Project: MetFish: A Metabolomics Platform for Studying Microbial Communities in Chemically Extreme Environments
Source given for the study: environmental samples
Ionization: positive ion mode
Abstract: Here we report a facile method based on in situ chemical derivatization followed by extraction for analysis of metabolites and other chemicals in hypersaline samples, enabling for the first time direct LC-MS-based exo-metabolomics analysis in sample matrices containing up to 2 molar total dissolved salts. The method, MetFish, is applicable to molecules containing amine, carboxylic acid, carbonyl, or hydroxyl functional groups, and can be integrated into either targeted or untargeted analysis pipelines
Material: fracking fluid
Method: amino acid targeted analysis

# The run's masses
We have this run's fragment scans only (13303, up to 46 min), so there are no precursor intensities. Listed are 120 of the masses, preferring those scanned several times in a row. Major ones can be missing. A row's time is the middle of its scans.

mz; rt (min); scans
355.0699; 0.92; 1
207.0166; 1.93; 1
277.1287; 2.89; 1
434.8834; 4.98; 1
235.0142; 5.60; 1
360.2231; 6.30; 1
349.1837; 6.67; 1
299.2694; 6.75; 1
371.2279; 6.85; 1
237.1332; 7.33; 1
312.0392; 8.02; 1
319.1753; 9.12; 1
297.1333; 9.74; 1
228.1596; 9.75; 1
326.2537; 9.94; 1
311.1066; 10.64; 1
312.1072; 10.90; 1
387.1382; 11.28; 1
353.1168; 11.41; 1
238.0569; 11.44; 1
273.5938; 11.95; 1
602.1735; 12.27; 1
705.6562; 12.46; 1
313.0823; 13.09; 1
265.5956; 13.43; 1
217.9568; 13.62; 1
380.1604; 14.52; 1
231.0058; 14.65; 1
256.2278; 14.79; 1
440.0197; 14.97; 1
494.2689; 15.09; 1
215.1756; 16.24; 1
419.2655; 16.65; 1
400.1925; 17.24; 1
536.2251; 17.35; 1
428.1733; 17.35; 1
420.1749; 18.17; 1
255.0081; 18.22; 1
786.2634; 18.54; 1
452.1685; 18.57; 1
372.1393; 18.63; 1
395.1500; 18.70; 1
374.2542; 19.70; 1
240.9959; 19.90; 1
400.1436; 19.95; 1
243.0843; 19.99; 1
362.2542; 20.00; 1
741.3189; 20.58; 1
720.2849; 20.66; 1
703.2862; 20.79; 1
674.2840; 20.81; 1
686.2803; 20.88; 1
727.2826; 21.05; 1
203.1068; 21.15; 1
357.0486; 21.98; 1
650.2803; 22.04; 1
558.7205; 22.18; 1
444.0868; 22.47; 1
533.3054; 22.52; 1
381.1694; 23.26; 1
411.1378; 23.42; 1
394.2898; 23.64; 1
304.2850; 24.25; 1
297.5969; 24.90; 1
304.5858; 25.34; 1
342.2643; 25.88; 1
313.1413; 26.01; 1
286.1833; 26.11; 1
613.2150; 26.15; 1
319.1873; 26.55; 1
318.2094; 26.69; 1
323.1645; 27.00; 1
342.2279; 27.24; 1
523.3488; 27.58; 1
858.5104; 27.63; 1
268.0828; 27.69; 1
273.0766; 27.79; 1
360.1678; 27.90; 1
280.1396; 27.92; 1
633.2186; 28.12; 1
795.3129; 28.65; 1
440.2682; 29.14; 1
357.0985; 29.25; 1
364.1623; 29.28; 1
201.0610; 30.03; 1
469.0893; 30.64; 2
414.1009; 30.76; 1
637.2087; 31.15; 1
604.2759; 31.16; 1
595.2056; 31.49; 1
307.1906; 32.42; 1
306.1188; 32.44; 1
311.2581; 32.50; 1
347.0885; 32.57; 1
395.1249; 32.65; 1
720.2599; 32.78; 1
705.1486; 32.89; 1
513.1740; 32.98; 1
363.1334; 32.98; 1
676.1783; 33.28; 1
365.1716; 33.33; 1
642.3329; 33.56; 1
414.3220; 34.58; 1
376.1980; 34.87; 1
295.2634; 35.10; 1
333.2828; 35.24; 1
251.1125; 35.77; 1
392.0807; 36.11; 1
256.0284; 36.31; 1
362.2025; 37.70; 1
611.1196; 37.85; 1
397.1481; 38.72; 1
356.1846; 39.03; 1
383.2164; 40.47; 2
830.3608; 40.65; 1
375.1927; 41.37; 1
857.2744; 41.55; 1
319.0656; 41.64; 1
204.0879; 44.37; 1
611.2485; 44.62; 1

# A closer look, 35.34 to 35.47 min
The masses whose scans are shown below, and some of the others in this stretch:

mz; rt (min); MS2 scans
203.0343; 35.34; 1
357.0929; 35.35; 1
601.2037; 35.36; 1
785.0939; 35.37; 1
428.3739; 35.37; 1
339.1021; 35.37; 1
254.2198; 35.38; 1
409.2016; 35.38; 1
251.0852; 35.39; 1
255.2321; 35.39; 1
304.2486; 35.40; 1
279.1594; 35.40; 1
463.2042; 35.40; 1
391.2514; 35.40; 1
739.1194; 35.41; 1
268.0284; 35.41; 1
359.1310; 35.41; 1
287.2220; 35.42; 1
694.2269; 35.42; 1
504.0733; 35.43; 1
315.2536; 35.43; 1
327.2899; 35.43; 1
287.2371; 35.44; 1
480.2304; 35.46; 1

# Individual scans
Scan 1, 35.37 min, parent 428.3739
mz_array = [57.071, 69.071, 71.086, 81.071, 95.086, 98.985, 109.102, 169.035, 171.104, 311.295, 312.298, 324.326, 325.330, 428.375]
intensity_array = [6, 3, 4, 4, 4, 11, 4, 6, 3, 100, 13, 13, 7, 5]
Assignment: Ion formula probably C25H50NO4+.
Peaks: 57.071 C4H9+; 71.086 C5H11+; 81.071 C6H9+; 95.086 C7H11+; 109.102 C8H13+; 311.295 C20H39O2+ loss of C5H11NO2; 428.375 C25H50NO4+ (precursor)

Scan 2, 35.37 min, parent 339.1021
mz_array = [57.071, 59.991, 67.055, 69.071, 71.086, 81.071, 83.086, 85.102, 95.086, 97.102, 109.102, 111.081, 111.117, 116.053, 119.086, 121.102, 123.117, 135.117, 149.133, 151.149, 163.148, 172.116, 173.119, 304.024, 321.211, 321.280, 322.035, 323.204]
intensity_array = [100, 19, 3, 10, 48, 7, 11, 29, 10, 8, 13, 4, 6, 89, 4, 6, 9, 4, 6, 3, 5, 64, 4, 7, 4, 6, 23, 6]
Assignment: Ion C16H23N2S3+, likely [M+H]+ of C16H22N2S3; structure open.
Peaks: 57.071 C4H9+; 59.991 CH2NS+; 69.071 C5H9+; 71.086 C5H11+; 81.071 C6H9+; 83.086 C6H11+; 85.102 C6H13+; 95.086 C7H11+; 97.102 C7H13+; 109.102 C8H13+; 111.117 C8H15+; 116.053 C5H10NS+; 121.102 C9H13+; 123.117 C9H15+; 149.133 C11H17+ loss of C5H6N2S3; 163.148 C12H19+ loss of C4H4N2S3; 172.116 C9H18NS+ loss of C7H5NS2

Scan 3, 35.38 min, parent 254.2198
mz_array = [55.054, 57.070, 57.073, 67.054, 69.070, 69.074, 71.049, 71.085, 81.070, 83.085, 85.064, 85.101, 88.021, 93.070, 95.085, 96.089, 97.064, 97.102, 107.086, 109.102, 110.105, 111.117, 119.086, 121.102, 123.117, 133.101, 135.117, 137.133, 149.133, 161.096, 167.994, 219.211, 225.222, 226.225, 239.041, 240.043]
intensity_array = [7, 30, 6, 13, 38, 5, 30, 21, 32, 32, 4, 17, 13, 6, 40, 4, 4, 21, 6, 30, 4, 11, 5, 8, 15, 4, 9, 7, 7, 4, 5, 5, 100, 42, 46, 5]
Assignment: Low-mass fragments fit 71.085 C5H11+, 57.070 C4H9+.

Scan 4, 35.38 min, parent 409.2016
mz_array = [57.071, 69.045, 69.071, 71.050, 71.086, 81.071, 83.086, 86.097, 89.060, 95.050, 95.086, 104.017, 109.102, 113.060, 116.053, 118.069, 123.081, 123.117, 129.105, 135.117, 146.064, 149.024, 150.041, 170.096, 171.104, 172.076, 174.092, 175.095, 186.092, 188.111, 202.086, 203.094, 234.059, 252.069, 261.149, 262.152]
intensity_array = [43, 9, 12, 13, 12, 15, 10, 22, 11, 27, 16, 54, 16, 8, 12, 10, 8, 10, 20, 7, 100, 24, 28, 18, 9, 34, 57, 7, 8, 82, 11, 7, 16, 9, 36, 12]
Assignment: Low-mass fragments fit 135.117 C10H15+, 123.117 C9H15+, 109.102 C8H13+, 95.086 C7H11+, 95.050 C6H7O+, 89.060 C4H9O2+, 86.097 C5H12N+, 83.086 C6H11+, 81.071 C6H9+, 71.086 C5H11+, 71.050 C4H7O+, 69.071 C5H9+, 69.045 C3H5N2+, 57.071 C4H9+. Possible markers: 86.097 (leucine or isoleucine immonium).

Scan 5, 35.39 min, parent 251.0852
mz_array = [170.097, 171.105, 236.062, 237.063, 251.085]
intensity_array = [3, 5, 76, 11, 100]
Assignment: Dansylamide, CN(C)c1cccc2c(S(N)(=O)=O)cccc12 or a close isomer (C12H14N2O2S, [M+H]+).
Peaks: 236.062 C11H12N2O2S+•; 251.085 C12H15N2O2S+ (precursor)
Candidates for C12H14N2O2S [M+H]+, with the chance of each: Dansylamide, CN(C)c1cccc2c(S(N)(=O)=O)cccc12, p=0.24; other, p=0.76

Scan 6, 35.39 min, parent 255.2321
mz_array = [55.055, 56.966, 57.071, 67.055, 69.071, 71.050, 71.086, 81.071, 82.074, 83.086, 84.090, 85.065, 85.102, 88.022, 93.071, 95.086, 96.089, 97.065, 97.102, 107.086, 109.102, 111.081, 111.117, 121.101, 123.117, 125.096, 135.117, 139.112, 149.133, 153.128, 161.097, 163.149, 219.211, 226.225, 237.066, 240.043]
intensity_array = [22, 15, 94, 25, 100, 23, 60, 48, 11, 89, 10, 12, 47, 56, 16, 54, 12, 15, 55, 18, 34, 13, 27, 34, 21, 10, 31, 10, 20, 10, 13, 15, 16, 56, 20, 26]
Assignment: Composition C16H31O2+; not identified further.
Peaks: 55.055 C4H7+; 57.071 C4H9+ loss of C12H22O2; 67.055 C5H7+ loss of C11H24O2; 69.071 C5H9+ loss of C11H22O2; 71.050 C4H7O+ loss of C12H24O; 71.086 C5H11+ loss of C11H20O2; 81.071 C6H9+ loss of C10H22O2; 83.086 C6H11+ loss of C10H20O2; 85.065 C5H9O+ loss of C11H22O; 85.102 C6H13+ loss of C10H18O2; 93.071 C7H9+; 95.086 C7H11+ loss of C9H20O2; 97.065 C6H9O+ loss of C10H22O; 97.102 C7H13+ loss of C9H18O2; 107.086 C8H11+; 109.102 C8H13+ loss of C8H18O2; 111.081 C7H11O+ loss of C9H20O; 111.117 C8H15+ loss of C8H16O2; 121.101 C9H13+; 123.117 C9H15+ loss of C7H16O2; 125.096 C8H13O+ loss of C8H18O; 135.117 C10H15+; 139.112 C9H15O+ loss of C7H16O; 153.128 C10H17O+ loss of C6H14O

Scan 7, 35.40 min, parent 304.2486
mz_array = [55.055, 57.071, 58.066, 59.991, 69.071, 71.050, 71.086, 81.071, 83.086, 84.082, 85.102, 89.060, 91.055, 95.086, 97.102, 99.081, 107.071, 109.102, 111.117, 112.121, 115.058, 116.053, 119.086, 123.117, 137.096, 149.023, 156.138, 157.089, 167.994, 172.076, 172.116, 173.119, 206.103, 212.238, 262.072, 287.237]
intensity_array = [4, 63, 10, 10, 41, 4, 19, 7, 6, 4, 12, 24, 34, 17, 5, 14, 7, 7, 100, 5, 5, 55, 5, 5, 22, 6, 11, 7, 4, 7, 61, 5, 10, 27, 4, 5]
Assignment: Ion formula probably C16H34NO4+.
Peaks: 57.071 C4H9+; 58.066 C3H8N+; 69.071 C5H9+; 71.050 C4H7O+; 71.086 C5H11+; 81.071 C6H9+; 83.086 C6H11+; 84.082 C5H10N+; 85.102 C6H13+; 91.055 C7H7+; 95.086 C7H11+; 97.102 C7H13+; 99.081 C6H11O+; 107.071 C4H11O3+ loss of C12H23NO; 109.102 C8H13+; 111.117 C8H15+ loss of C8H19NO4; 119.086 C9H11+; 123.117 C9H15+; 137.096 C9H13O+; 156.138 C9H18NO+ loss of C7H16O3; 212.238 C14H30N+ loss of C2H4O4

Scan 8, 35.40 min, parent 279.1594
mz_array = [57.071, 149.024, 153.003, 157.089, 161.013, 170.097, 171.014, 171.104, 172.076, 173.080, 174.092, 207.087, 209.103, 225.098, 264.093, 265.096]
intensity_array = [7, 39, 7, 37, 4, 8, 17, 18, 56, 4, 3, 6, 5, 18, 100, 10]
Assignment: Ion C16H23O4+, likely [M+H]+ of C16H22O4; structure open.

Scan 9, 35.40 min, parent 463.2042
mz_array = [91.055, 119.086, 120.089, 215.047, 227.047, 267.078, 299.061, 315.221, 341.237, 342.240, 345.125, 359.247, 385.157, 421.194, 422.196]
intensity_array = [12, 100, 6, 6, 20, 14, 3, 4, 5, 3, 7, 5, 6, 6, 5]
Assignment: Low-mass fragments fit 119.086 C9H11+, 91.055 C7H7+.

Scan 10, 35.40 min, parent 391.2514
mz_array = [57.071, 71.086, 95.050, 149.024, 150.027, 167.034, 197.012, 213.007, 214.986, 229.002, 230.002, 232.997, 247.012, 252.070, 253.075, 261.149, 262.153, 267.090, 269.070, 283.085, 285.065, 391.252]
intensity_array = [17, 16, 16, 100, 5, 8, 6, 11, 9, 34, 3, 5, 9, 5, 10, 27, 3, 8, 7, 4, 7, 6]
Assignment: Low-mass fragments fit 95.050 C6H7O+, 71.086 C5H11+, 57.071 C4H9+.

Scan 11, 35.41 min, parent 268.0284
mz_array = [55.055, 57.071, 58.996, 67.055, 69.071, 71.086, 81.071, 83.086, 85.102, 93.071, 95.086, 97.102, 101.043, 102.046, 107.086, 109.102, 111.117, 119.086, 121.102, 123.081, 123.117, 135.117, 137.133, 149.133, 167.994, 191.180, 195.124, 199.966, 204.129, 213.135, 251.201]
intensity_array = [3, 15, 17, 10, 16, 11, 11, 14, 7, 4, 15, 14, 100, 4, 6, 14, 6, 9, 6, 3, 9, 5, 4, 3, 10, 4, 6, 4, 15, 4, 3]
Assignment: Candidate ion formulas, none certain: C11H10NO5S+, score 0.18. Low-mass fragments fit 67.055 C5H7+, 57.071 C4H9+.

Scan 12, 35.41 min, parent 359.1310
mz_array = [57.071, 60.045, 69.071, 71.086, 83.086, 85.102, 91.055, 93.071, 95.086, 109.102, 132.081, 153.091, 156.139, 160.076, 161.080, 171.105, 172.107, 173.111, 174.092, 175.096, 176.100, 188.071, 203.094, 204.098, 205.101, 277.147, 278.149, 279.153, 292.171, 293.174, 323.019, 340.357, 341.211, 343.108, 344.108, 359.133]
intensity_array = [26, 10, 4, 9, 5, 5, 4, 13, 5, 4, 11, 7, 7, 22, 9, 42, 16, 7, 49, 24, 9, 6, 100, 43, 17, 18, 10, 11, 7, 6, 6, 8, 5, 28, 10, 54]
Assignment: Low-mass fragments fit 132.081 C9H10N+, 93.071 C7H9+, 85.102 C6H13+, 71.086 C5H11+, 60.045 C2H6NO+, 57.071 C4H9+.

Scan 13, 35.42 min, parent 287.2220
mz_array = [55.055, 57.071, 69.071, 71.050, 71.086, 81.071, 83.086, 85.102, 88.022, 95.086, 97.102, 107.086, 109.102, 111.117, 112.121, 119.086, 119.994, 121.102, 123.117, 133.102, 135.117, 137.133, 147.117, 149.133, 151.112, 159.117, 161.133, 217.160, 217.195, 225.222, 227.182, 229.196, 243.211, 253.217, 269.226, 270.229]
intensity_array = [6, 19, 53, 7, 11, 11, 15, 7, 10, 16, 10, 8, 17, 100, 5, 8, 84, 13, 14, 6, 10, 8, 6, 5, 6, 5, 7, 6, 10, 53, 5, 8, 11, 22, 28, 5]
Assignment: Ion C16H31O4+, likely [M+H]+ of C16H30O4; structure open.
Peaks: 55.055 C4H7+; 57.071 C4H9+; 69.071 C5H9+; 71.050 C4H7O+; 71.086 C5H11+; 81.071 C6H9+; 83.086 C6H11+; 85.102 C6H13+; 95.086 C7H11+ loss of C9H20O4; 97.102 C7H13+ loss of C9H18O4; 107.086 C8H11+; 109.102 C8H13+ loss of C8H18O4; 111.117 C8H15+ loss of C8H16O4; 119.086 C9H11+; 121.102 C9H13+; 123.117 C9H15+ loss of C7H16O4; 133.102 C10H13+; 135.117 C10H15+; 137.133 C10H17+ loss of C6H14O4; 147.117 C11H15+; 149.133 C11H17+; 151.112 C10H15O+; 217.160 C15H21O+; 225.222 C15H29O+ loss of CH2O3
Candidates for C16H30O4 [M+H]+, with the chance of each: 2,2,4-Trimethyl-1,3-pentadienol diisobutyrate, CC(C)C(=O)OCC(C)(C)C(OC(=O)C(C)C)C(C)C, p=0.45; 2,4,4-trimethylpentane-1,3-diyl bis(2-methylpropanoate), CC(C)C(=O)OCC(C)C(OC(=O)C(C)C)C(C)(C)C, p=0.04; other, p=0.51

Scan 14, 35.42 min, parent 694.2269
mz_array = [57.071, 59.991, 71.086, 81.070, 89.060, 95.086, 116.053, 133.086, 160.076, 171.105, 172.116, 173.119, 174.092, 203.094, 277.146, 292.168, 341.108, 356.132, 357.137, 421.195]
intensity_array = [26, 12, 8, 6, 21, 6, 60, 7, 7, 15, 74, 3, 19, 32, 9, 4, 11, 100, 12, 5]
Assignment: Low-mass fragments fit 95.086 C7H11+, 89.060 C4H9O2+, 81.070 C6H9+, 71.086 C5H11+, 57.071 C4H9+. Possible markers: 89.060 (polyethylene glycol unit).

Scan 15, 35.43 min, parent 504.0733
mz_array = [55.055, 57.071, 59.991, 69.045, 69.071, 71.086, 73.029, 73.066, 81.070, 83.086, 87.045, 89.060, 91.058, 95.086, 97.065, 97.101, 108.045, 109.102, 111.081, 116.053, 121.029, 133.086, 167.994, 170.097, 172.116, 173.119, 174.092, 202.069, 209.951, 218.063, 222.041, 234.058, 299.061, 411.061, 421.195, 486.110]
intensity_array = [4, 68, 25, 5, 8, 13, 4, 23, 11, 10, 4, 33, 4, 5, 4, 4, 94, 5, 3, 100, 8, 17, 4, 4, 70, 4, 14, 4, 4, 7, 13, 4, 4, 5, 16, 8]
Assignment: Low-mass fragments fit 108.045 C6H6NO+, 89.060 C4H9O2+, 83.086 C6H11+, 81.070 C6H9+, 73.066 C4H9O+, 71.086 C5H11+, 69.071 C5H9+, 57.071 C4H9+. Possible markers: 89.060 (polyethylene glycol unit).

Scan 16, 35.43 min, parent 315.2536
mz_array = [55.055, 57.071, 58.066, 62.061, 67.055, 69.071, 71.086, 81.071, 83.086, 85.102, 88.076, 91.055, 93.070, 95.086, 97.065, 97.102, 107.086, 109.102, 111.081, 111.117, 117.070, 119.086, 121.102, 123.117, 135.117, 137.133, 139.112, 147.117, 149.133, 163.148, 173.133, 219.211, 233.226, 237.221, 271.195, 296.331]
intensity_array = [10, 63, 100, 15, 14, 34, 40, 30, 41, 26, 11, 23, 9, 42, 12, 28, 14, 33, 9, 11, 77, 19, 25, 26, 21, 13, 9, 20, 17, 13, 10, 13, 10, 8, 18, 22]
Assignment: Ion C18H35O4+, likely [M+H]+ of C18H34O4; structure open.
Peaks: 55.055 C4H7+; 57.071 C4H9+; 67.055 C5H7+; 69.071 C5H9+; 71.086 C5H11+; 81.071 C6H9+; 83.086 C6H11+; 85.102 C6H13+; 91.055 C7H7+; 93.070 C7H9+; 95.086 C7H11+; 97.065 C6H9O+; 97.102 C7H13+; 107.086 C8H11+; 109.102 C8H13+; 111.081 C7H11O+; 111.117 C8H15+; 117.070 C9H9+; 119.086 C9H11+; 121.102 C9H13+; 123.117 C9H15+ loss of C9H20O4; 135.117 C10H15+; 137.133 C10H17+ loss of C8H18O4; 139.112 C9H15O+ loss of C9H20O3; 147.117 C11H15+; 149.133 C11H17+; 163.148 C12H19+; 173.133 C13H17+; 219.211 C16H27+

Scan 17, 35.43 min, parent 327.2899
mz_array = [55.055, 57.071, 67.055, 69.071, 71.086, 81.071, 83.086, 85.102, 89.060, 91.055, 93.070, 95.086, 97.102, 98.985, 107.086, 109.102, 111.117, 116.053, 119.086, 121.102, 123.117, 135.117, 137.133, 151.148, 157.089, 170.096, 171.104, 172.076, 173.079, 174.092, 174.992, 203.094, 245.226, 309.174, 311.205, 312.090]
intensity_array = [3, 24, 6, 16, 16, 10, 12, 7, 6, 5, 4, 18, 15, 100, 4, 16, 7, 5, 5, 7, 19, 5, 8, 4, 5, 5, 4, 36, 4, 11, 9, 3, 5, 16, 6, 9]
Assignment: Ion formula probably C20H39O3+.

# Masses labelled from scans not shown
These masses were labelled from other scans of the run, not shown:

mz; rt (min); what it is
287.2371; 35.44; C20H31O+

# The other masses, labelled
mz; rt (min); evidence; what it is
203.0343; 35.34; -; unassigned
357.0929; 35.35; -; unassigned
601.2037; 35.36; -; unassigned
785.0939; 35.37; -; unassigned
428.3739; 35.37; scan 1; tentatively C25H50NO4+
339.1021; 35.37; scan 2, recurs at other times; probably C16H22N2S3 [M+H]+ (perhaps background, or a peak's tail)
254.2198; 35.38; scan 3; unassigned
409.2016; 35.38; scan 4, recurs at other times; unassigned (perhaps background, or a peak's tail)
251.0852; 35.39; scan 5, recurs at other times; Dansylamide or an isomer, C12H14N2O2S [M+H]+ (perhaps background, or a peak's tail)
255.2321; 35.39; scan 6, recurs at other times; C16H31O2+ (perhaps background, or a peak's tail)
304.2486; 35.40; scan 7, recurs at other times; tentatively C16H34NO4+ (perhaps background, or a peak's tail)
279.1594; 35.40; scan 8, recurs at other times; probably C16H22O4 [M+H]+ (perhaps background, or a peak's tail)
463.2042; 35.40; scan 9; unassigned
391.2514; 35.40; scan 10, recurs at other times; unassigned (perhaps background, or a peak's tail)
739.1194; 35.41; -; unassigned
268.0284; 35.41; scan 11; unassigned
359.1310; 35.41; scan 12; unassigned
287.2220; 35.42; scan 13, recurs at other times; probably C16H30O4 [M+H]+ (perhaps background, or a peak's tail)
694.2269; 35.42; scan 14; unassigned
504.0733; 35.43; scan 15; unassigned
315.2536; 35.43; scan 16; probably C18H34O4 [M+H]+
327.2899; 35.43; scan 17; tentatively C20H39O3+
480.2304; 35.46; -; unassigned